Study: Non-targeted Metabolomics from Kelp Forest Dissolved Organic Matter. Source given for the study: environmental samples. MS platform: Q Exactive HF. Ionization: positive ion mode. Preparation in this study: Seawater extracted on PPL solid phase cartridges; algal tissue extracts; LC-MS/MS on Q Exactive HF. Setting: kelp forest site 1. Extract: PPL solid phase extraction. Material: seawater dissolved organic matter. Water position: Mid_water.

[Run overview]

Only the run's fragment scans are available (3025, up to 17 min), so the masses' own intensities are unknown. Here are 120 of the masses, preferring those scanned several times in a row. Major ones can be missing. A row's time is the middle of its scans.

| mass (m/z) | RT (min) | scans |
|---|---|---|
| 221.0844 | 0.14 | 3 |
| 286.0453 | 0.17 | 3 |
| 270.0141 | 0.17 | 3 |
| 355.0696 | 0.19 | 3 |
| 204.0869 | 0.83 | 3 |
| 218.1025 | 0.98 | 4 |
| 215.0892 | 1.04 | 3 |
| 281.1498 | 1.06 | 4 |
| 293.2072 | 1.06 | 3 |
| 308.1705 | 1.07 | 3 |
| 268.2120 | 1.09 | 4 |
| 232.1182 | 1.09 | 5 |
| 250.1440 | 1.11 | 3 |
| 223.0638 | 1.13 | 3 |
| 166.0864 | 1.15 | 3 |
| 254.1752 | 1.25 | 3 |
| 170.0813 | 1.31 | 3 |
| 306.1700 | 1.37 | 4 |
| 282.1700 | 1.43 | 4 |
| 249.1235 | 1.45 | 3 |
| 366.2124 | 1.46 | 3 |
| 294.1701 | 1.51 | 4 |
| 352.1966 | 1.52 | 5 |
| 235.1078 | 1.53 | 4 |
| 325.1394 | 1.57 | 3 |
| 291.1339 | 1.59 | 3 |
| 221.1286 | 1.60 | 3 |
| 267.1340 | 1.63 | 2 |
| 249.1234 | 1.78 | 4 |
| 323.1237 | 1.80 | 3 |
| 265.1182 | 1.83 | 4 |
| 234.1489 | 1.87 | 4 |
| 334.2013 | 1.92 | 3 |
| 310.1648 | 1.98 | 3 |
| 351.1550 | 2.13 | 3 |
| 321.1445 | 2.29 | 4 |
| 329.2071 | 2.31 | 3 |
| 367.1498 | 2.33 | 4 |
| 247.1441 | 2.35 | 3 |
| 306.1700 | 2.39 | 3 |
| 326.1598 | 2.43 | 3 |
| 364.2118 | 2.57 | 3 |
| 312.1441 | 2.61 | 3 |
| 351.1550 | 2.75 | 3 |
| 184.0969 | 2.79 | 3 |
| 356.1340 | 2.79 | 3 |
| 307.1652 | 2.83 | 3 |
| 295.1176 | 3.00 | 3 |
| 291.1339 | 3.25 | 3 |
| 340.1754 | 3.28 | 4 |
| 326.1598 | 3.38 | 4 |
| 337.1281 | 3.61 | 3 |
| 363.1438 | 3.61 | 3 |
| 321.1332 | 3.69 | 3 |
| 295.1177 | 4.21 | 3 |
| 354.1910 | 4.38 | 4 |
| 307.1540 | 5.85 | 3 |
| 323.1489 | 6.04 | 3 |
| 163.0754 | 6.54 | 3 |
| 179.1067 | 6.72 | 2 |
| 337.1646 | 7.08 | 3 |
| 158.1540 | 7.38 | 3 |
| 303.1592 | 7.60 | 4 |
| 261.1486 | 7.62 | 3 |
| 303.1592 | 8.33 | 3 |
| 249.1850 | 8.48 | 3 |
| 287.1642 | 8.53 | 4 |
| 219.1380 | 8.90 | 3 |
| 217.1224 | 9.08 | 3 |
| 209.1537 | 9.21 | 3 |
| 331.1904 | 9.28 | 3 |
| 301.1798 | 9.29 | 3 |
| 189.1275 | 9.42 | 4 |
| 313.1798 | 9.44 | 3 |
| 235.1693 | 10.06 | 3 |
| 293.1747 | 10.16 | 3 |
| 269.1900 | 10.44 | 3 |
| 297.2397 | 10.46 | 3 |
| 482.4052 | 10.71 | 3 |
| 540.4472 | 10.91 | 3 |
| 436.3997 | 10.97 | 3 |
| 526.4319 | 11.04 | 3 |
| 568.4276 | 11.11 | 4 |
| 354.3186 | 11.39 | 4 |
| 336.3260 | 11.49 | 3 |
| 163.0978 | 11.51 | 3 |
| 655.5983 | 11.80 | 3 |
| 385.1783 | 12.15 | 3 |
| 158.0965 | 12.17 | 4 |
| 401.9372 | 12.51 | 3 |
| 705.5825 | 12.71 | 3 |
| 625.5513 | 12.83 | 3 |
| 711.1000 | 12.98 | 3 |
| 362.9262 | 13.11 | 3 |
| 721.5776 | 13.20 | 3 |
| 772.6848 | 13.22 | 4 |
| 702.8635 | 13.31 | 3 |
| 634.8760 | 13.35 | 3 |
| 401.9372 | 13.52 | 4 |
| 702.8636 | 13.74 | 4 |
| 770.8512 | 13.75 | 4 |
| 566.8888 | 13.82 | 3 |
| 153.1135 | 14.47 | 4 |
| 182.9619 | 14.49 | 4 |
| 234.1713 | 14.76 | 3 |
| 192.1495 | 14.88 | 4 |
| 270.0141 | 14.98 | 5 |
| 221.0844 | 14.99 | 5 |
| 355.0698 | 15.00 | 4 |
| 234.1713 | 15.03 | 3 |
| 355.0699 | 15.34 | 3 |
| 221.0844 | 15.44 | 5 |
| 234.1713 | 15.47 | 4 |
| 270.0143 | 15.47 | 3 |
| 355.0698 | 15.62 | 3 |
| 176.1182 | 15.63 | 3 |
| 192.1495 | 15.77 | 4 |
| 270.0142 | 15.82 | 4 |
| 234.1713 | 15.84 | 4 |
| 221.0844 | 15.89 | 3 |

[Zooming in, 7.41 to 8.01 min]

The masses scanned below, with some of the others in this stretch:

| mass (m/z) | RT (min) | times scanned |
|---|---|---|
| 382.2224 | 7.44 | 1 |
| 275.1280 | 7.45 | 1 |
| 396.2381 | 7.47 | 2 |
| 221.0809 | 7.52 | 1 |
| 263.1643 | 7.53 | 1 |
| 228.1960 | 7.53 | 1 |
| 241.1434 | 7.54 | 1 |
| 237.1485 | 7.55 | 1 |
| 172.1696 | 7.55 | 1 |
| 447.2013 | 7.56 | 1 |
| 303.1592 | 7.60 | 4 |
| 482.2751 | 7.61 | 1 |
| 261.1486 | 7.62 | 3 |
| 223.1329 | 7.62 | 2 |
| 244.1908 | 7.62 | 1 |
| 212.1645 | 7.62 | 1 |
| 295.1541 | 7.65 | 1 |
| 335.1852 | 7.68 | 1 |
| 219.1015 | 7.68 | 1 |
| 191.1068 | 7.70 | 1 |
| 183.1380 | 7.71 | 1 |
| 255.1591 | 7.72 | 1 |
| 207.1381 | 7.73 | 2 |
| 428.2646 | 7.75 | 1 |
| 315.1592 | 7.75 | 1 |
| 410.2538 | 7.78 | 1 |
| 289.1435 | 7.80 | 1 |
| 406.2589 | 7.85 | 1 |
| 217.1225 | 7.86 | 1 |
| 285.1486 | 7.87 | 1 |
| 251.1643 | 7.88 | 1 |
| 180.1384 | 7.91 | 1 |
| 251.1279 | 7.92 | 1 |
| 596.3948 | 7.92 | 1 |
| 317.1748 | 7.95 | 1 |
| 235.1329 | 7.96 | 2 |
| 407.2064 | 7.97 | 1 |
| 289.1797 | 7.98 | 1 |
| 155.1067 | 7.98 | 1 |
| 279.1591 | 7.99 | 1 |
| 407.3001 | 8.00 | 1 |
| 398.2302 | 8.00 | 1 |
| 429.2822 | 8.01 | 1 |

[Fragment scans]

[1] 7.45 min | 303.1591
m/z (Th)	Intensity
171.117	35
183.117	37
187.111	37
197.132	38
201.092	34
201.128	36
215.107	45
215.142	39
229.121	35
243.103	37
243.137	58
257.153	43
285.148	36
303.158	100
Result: The ion is C18H23O4+.
Peaks:
303.158 C18H23O4+ precursor
243.103 C15H15O3+ loss of C3H8O
215.107 C14H15O2+ loss of C4H8O2
201.128 C14H17O+
201.092 C13H13O2+
197.132 C15H17+
187.111 C13H15O+
183.117 C14H15+
171.117 C13H15+

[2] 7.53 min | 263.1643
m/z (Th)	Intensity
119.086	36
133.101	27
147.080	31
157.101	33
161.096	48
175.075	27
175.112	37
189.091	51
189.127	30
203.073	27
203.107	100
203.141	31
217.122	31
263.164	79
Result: The ion is C16H23O3+.
Peaks:
263.164 C16H23O3+ precursor
217.122 C14H17O2+ loss of C2H6O
203.107 C13H15O2+ loss of C3H8O
189.127 C13H17O+ loss of C3H6O2
189.091 C12H13O2+ loss of C4H10O
175.112 C12H15O+ loss of C4H8O2
175.075 C11H11O2+ loss of C5H12O
161.096 C11H13O+
157.101 C12H13+
147.080 C10H11O+
133.101 C10H13+
119.086 C9H11+

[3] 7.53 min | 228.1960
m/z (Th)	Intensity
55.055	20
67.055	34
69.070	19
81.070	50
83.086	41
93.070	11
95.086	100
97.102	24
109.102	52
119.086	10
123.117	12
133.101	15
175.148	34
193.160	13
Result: The ion is C13H26NO2+. Likely class: Fatty Acyls.
Peaks:
193.160 C13H21O+ loss of H2O + NH3
175.148 C13H19+ loss of 2 H2O + NH3
133.101 C10H13+
123.117 C9H15+
119.086 C9H11+
109.102 C8H13+
97.102 C7H13+
95.086 C7H11+
93.070 C7H9+
83.086 C6H11+
81.070 C6H9+
69.070 C5H9+
67.055 C5H7+
55.055 C4H7+

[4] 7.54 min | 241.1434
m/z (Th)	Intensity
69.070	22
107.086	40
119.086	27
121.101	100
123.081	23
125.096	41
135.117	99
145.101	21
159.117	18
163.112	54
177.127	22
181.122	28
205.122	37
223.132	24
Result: Likely formula C13H20O4 ([M+H]+, ion C13H21O4+).
Peaks:
205.122 C13H17O2+ loss of 2 H2O
177.127 C12H17O+ loss of CH2O2 + H2O
163.112 C11H15O+ loss of C2H6O3
159.117 C12H15+
145.101 C11H13+
135.117 C10H15+
125.096 C8H13O+
123.081 C8H11O+
121.101 C9H13+
119.086 C9H11+
107.086 C8H11+
69.070 C5H9+

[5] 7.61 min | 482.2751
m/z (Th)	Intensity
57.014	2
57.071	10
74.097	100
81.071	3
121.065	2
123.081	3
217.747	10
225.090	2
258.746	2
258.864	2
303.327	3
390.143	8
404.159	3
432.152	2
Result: By mass alone: 74.097 C4H12N+. Formula candidates: C25H40NO8+ 0.38.

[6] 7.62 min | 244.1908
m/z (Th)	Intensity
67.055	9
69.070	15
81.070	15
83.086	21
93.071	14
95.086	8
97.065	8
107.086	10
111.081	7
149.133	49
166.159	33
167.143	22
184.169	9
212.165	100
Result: Likely formula C13H25NO3 ([M+H]+, ion C13H26NO3+). Likely class: Fatty Acyls.
Peaks:
212.165 C12H22NO2+ loss of CH4O
184.169 C11H22NO+ loss of C2H4O2
167.143 C11H19O+ loss of C2H7NO2
166.159 C11H20N+ loss of C2H6O3
149.133 C11H17+
111.081 C7H11O+
107.086 C8H11+
97.065 C6H9O+
95.086 C7H11+
93.071 C7H9+
83.086 C6H11+
81.070 C6H9+
69.070 C5H9+
67.055 C5H7+

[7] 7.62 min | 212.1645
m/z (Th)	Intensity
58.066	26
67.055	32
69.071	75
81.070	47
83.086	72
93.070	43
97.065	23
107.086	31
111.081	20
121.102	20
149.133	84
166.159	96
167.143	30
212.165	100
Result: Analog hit: Dodecanedioic acid | O=C(O)CCCCCCCCCCC(=O)O | [M+H-H2O]+ | delta -0.9840 | +HN -O. (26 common, 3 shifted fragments) That gives C12H22NO2+. Most simply O replaced by NH (such as acid to amide), position undetermined. The link is tentative.
Peaks:
212.165 C12H22NO2+ precursor
167.143 C11H19O+ loss of CH3NO
166.159 C11H20N+ loss of CH2O2
149.133 C11H17+ loss of CH5NO2
121.102 C9H13+ loss of C3H9NO2
111.081 C7H11O+
107.086 C8H11+
97.065 C6H9O+
93.070 C7H9+
83.086 C6H11+
81.070 C6H9+
69.071 C5H9+
67.055 C5H7+

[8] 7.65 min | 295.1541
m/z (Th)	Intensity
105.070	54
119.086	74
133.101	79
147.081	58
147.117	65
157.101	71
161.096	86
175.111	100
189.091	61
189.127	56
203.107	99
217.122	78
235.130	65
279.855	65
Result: The ion is C16H23O5+.
Peaks:
217.122 C14H17O2+ loss of C2H6O3
203.107 C13H15O2+ loss of C3H8O3
189.091 C12H13O2+
175.111 C12H15O+
161.096 C11H13O+
157.101 C12H13+
147.117 C11H15+
147.081 C10H11O+
133.101 C10H13+
119.086 C9H11+
105.070 C8H9+

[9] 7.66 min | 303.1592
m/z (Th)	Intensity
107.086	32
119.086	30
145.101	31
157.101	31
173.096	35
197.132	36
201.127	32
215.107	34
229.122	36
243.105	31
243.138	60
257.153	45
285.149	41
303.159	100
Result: The ion is C18H23O4+.
Peaks:
303.159 C18H23O4+ precursor
285.149 C18H21O3+ loss of H2O
257.153 C17H21O2+ loss of CH2O2
243.138 C16H19O2+ loss of C2H4O2
215.107 C14H15O2+ loss of C4H8O2
173.096 C12H13O+
157.101 C12H13+
145.101 C11H13+
119.086 C9H11+
107.086 C8H11+

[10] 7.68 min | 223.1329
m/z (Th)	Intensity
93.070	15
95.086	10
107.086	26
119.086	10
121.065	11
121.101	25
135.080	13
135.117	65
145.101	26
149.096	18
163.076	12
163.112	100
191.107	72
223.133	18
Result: Appears at about the same time as scan 4, and the two masses fit one molecule, C13H20O4, as [M+H]+ there and [M+H-H2O]+ here. The ion is then C13H19O3+.
Peaks:
223.133 C13H19O3+ precursor
191.107 C12H15O2+ loss of CH4O
163.112 C11H15O+ loss of C2H4O2
163.076 C10H11O2+ loss of C3H8O
149.096 C10H13O+ loss of C3H6O2
145.101 C11H13+ loss of C2H6O3
135.117 C10H15+ loss of C3H4O3
121.101 C9H13+
121.065 C8H9O+
119.086 C9H11+
107.086 C8H11+
95.086 C7H11+
93.070 C7H9+

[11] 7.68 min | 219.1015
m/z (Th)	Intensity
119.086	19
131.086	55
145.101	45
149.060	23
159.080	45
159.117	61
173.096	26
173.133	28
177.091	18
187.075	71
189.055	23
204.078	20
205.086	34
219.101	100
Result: The ion is C13H15O3+.
Peaks:
219.101 C13H15O3+ precursor
205.086 C12H13O3+ loss of CH2
204.078 C12H12O3+•
189.055 C11H9O3+ loss of C2H6
187.075 C12H11O2+ loss of CH4O
177.091 C11H13O2+ loss of C2H2O
173.096 C12H13O+ loss of CH2O2
159.080 C11H11O+ loss of C2H4O2
149.060 C9H9O2+ loss of C4H6O
145.101 C11H13+ loss of C2H2O3
131.086 C10H11+ loss of C3H4O3
119.086 C9H11+

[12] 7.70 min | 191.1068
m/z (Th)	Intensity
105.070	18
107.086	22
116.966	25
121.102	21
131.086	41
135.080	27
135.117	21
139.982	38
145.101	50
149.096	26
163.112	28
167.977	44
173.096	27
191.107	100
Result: The ion is C12H15O2+.
Peaks:
191.107 C12H15O2+ precursor
173.096 C12H13O+ loss of H2O
163.112 C11H15O+ loss of CO
149.096 C10H13O+ loss of C2H2O
145.101 C11H13+ loss of CH2O2
135.117 C10H15+ loss of C2O2
135.080 C9H11O+ loss of C3H4O
131.086 C10H11+ loss of C2H4O2
121.102 C9H13+ loss of C3H2O2
107.086 C8H11+ loss of C4H4O2
105.070 C8H9+ loss of C4H6O2

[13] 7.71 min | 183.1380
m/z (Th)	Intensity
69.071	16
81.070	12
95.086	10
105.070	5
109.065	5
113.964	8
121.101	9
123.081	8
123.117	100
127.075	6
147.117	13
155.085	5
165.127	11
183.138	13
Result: Likely formula C11H18O2 ([M+H]+, ion C11H19O2+).
Peaks:
183.138 C11H19O2+ precursor
165.127 C11H17O+ loss of H2O
147.117 C11H15+ loss of 2 H2O
127.075 C7H11O2+ loss of C4H8
123.117 C9H15+ loss of C2H4O2
123.081 C8H11O+ loss of C3H8O
121.101 C9H13+ loss of C2H6O2
109.065 C7H9O+ loss of C4H10O
105.070 C8H9+
95.086 C7H11+ loss of C4H8O2
81.070 C6H9+
69.071 C5H9+
Ranked candidates for C11H18O2 [M+H]+:
0.09 CC1(C)CCCC2(C)OC(=O)CC12
0.07 6-(3-hexenyl)tetrahydro-2H-pyran-2-one, CCC=CCCC1CCCC(=O)O1
0.84 not listed

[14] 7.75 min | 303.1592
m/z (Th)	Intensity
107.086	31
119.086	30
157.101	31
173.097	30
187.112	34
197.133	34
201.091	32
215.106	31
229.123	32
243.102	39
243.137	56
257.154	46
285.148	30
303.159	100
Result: The ion is C18H23O4+.
Peaks:
303.159 C18H23O4+ precursor
257.154 C17H21O2+ loss of CH2O2
243.102 C15H15O3+ loss of C3H8O
229.123 C15H17O2+ loss of C3H6O2
215.106 C14H15O2+ loss of C4H8O2
201.091 C13H13O2+
197.133 C15H17+
187.112 C13H15O+
173.097 C12H13O+
157.101 C12H13+
119.086 C9H11+
107.086 C8H11+

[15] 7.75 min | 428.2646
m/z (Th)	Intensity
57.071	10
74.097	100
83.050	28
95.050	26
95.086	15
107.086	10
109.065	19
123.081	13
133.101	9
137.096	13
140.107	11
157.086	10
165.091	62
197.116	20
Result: The ion is C22H38NO7+.
Peaks:
165.091 C10H13O2+
157.086 C8H13O3+
140.107 C8H14NO+
137.096 C9H13O+
133.101 C10H13+
123.081 C8H11O+
109.065 C7H9O+
107.086 C8H11+
95.086 C7H11+
95.050 C6H7O+
83.050 C5H7O+
74.097 C4H12N+
57.071 C4H9+

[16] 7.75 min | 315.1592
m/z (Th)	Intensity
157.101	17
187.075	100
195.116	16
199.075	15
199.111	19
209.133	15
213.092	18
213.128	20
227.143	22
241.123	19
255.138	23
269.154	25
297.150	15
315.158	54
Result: The ion is C19H23O4+.
Peaks:
315.158 C19H23O4+ precursor
297.150 C19H21O3+ loss of H2O
269.154 C18H21O2+ loss of CH2O2
255.138 C17H19O2+ loss of C2H4O2
241.123 C16H17O2+ loss of C3H6O2
227.143 C16H19O+ loss of C3H4O3
213.128 C15H17O+
213.092 C14H13O2+
209.133 C16H17+
199.075 C13H11O2+
195.116 C15H15+
187.075 C12H11O2+
157.101 C12H13+

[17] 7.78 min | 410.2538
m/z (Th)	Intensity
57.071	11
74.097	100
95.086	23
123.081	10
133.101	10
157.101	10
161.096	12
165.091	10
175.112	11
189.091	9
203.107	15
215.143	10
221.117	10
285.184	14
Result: The ion is C22H36NO6+.
Peaks:
221.117 C13H17O3+
215.143 C15H19O+
203.107 C13H15O2+
189.091 C12H13O2+
175.112 C12H15O+
165.091 C10H13O2+
161.096 C11H13O+
157.101 C12H13+
133.101 C10H13+
123.081 C8H11O+
95.086 C7H11+
74.097 C4H12N+
57.071 C4H9+

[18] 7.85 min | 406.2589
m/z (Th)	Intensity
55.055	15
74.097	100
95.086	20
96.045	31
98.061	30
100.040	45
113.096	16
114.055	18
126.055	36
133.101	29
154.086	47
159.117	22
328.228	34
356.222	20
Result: The ion is C23H36NO5+.
Peaks:
356.222 C22H30NO3+
328.228 C21H30NO2+ loss of C2H6O3
159.117 C12H15+
154.086 C8H12NO2+
133.101 C10H13+
126.055 C6H8NO2+
114.055 C5H8NO2+
113.096 C7H13O+
100.040 C4H6NO2+
98.061 C5H8NO+
96.045 C5H6NO+
95.086 C7H11+
74.097 C4H12N+
55.055 C4H7+

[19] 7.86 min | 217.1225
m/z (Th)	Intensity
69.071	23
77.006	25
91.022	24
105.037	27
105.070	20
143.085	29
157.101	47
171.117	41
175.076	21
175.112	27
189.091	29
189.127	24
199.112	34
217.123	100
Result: The ion is C14H17O2+.
Peaks:
217.123 C14H17O2+ precursor
199.112 C14H15O+ loss of H2O
189.127 C13H17O+ loss of CO
189.091 C12H13O2+ loss of C2H4
175.112 C12H15O+ loss of C2H2O
175.076 C11H11O2+ loss of C3H6
171.117 C13H15+ loss of CH2O2
157.101 C12H13+ loss of C2H4O2
143.085 C11H11+ loss of C3H6O2
105.070 C8H9+
69.071 C5H9+

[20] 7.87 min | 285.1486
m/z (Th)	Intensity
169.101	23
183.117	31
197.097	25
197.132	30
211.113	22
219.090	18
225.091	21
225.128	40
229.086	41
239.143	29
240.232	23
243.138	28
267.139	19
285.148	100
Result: The ion is C18H21O3+.
Peaks:
285.148 C18H21O3+ precursor
267.139 C18H19O2+ loss of H2O
243.138 C16H19O2+ loss of C2H2O
229.086 C14H13O3+ loss of C4H8
225.128 C16H17O+ loss of C2H4O2
225.091 C15H13O2+ loss of C3H8O
211.113 C15H15O+ loss of C3H6O2
197.132 C15H17+ loss of C3H4O3
197.097 C14H13O+ loss of C4H8O2
183.117 C14H15+
169.101 C13H13+

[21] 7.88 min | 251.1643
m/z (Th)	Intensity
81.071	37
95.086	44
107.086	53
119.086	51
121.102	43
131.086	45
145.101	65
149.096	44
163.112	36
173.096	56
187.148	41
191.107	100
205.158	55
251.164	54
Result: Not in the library, but it fragments like 3a-hydroxy-3,5a,9-trimethyl-3,4,5,6,7,9b-hexahydrobenzo[g][1]benzofuran-2,8-dione (CC1=C2C3OC(=O)C(C)C3(O)CCC2(C)CCC1=O) offset by -13.9793 = +H2 -O. (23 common, 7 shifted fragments) Likely C15H22O3, observed as [M+H]+. Treat the relationship as a lead only.
Peaks:
251.164 C15H23O3+ precursor
205.158 C14H21O+ loss of CH2O2
191.107 C12H15O2+ loss of C3H8O
187.148 C14H19+ loss of CH2O2 + H2O
173.096 C12H13O+
163.112 C11H15O+ loss of C4H8O2
149.096 C10H13O+
145.101 C11H13+
131.086 C10H11+
121.102 C9H13+
119.086 C9H11+
107.086 C8H11+
95.086 C7H11+
81.071 C6H9+

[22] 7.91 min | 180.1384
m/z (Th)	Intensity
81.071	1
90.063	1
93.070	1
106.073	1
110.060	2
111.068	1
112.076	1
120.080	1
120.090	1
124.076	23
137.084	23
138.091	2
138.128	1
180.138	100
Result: The ion is C11H18NO+.
Peaks:
180.138 C11H18NO+ precursor
138.091 C8H12NO+ loss of C3H6
137.084 C8H11NO+•
124.076 C7H10NO+ loss of C4H8
110.060 C6H8NO+ loss of C5H10

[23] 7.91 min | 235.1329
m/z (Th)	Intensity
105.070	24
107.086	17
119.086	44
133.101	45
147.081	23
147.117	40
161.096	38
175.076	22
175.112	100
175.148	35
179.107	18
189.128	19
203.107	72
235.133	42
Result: The ion is C14H19O3+.
Peaks:
235.133 C14H19O3+ precursor
203.107 C13H15O2+ loss of CH4O
189.128 C13H17O+ loss of CH2O2
179.107 C11H15O2+ loss of C3H4O
175.112 C12H15O+ loss of C2H4O2
175.076 C11H11O2+ loss of C3H8O
161.096 C11H13O+ loss of C3H6O2
147.117 C11H15+ loss of C3H4O3
147.081 C10H11O+ loss of C4H8O2
133.101 C10H13+
119.086 C9H11+
107.086 C8H11+
105.070 C8H9+

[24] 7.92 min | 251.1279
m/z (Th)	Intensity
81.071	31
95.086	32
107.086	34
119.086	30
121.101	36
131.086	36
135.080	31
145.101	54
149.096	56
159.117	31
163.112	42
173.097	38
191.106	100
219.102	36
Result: Likely formula C14H18O4 ([M+H]+, ion C14H19O4+).
Peaks:
219.102 C13H15O3+ loss of CH4O
191.106 C12H15O2+ loss of C2H4O2
173.097 C12H13O+ loss of C2H6O3
163.112 C11H15O+ loss of C3H4O3
159.117 C12H15+ loss of C2H4O4
149.096 C10H13O+
145.101 C11H13+
135.080 C9H11O+
131.086 C10H11+
121.101 C9H13+
119.086 C9H11+
107.086 C8H11+
95.086 C7H11+
81.071 C6H9+

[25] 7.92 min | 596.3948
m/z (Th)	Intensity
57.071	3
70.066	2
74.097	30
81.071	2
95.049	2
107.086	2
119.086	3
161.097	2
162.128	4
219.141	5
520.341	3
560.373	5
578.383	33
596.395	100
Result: The ion is C36H54NO6+.

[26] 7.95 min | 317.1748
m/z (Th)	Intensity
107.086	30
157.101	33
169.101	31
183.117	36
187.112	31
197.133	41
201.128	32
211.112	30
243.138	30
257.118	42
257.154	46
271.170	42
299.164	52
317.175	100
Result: The ion is C19H25O4+.
Peaks:
317.175 C19H25O4+ precursor
299.164 C19H23O3+ loss of H2O
271.170 C18H23O2+ loss of CH2O2
257.154 C17H21O2+ loss of C2H4O2
257.118 C16H17O3+ loss of C3H8O
243.138 C16H19O2+ loss of C3H6O2
211.112 C15H15O+
201.128 C14H17O+
197.133 C15H17+
187.112 C13H15O+
183.117 C14H15+
169.101 C13H13+
157.101 C12H13+
107.086 C8H11+

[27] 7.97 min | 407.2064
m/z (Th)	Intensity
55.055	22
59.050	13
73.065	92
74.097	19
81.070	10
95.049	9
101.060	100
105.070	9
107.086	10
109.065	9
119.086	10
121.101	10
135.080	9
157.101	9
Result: The ion is C22H31O7+.
Peaks:
157.101 C12H13+
135.080 C9H11O+
121.101 C9H13+
119.086 C9H11+
109.065 C7H9O+
107.086 C8H11+
105.070 C8H9+
101.060 C5H9O2+
95.049 C6H7O+
81.070 C6H9+
73.065 C4H9O+
59.050 C3H7O+
55.055 C4H7+

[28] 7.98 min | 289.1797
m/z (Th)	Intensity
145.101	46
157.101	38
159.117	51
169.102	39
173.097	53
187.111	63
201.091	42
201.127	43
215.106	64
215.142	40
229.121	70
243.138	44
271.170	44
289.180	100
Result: The ion is C18H25O3+.
Peaks:
289.180 C18H25O3+ precursor
271.170 C18H23O2+ loss of H2O
243.138 C16H19O2+ loss of C2H6O
215.106 C14H15O2+ loss of C4H10O
201.127 C14H17O+ loss of C4H8O2
201.091 C13H13O2+ loss of C5H12O
187.111 C13H15O+
173.097 C12H13O+
169.102 C13H13+
159.117 C12H15+
157.101 C12H13+
145.101 C11H13+

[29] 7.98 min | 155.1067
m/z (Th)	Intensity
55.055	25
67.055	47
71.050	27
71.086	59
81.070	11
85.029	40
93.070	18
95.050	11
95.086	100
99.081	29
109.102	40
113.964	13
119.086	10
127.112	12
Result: The ion is C9H15O2+.
Peaks:
127.112 C8H15O+ loss of CO
119.086 C9H11+ loss of 2 H2O
109.102 C8H13+ loss of CH2O2
99.081 C6H11O+ loss of C3H4O
95.086 C7H11+ loss of C2H4O2
95.050 C6H7O+ loss of C3H8O
93.070 C7H9+ loss of C2H6O2
85.029 C4H5O2+ loss of C5H10
81.070 C6H9+ loss of C3H6O2
71.086 C5H11+ loss of C4H4O2
71.050 C4H7O+ loss of C5H8O
67.055 C5H7+ loss of C4H8O2
55.055 C4H7+
Ranked candidates:
0.10 5-pentyl-3H-furan-2-one, CCCCCC1=CCC(=O)O1 as [M+H]+
0.06 4-oxononanoic acid, CCCCCC(=O)CCC(=O)O as [M+H-H2O]+
0.84 not listed

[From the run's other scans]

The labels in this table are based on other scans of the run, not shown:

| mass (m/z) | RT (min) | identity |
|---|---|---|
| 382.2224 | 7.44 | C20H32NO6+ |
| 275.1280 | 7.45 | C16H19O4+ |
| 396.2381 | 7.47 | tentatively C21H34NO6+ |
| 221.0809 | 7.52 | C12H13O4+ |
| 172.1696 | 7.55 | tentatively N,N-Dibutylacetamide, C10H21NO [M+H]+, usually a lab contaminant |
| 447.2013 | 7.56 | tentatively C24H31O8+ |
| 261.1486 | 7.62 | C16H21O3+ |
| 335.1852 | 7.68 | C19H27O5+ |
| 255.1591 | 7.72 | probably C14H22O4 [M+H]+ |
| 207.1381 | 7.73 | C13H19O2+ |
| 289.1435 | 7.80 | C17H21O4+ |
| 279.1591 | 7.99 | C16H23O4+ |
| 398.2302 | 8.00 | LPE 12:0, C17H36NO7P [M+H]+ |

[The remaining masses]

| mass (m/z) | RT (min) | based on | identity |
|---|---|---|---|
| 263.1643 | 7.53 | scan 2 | C16H23O3+ |
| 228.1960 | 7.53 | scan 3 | C13H26NO2+ |
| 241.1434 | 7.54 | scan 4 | probably C13H20O4 [M+H]+ |
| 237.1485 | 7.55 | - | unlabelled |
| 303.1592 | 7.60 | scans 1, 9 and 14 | C18H23O4+ |
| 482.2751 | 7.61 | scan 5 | unlabelled |
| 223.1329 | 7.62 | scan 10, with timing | probably [M+H-H2O]+ of the molecule that gives 241.1434 (C13H20O4) |
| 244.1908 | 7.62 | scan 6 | probably C13H25NO3 [M+H]+ |
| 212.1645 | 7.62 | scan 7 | C12H22NO2+ |
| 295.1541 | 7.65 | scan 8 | C16H23O5+ |
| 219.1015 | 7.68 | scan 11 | C13H15O3+ |
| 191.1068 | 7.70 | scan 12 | C12H15O2+ |
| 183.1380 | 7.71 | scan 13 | probably C11H18O2 [M+H]+ |
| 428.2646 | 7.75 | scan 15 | C22H38NO7+ |
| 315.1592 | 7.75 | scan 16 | C19H23O4+ |
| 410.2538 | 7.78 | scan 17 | C22H36NO6+ |
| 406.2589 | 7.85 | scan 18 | C23H36NO5+ |
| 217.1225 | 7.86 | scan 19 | C14H17O2+ |
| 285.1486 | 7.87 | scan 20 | C18H21O3+ |
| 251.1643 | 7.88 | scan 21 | probably C15H22O3 [M+H]+ |
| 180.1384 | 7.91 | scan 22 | C11H18NO+ |
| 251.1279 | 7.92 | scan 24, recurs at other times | probably C14H18O4 [M+H]+ (perhaps background, or a peak's tail) |
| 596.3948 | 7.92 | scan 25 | probably C36H54NO6+ |
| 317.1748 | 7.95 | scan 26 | C19H25O4+ |
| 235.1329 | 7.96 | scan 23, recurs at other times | C14H19O3+ (perhaps background, or a peak's tail) |
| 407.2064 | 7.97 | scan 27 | C22H31O7+ |
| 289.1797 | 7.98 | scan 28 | C18H25O3+ |
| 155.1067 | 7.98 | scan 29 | C9H15O2+ |
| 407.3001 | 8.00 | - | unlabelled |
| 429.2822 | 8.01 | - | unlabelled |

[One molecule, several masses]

- At 7.54 min, 2 masses probably come from one molecule, C13H20O4: 241.1434 [M+H]+ and 223.1329 [M+H-H2O]+.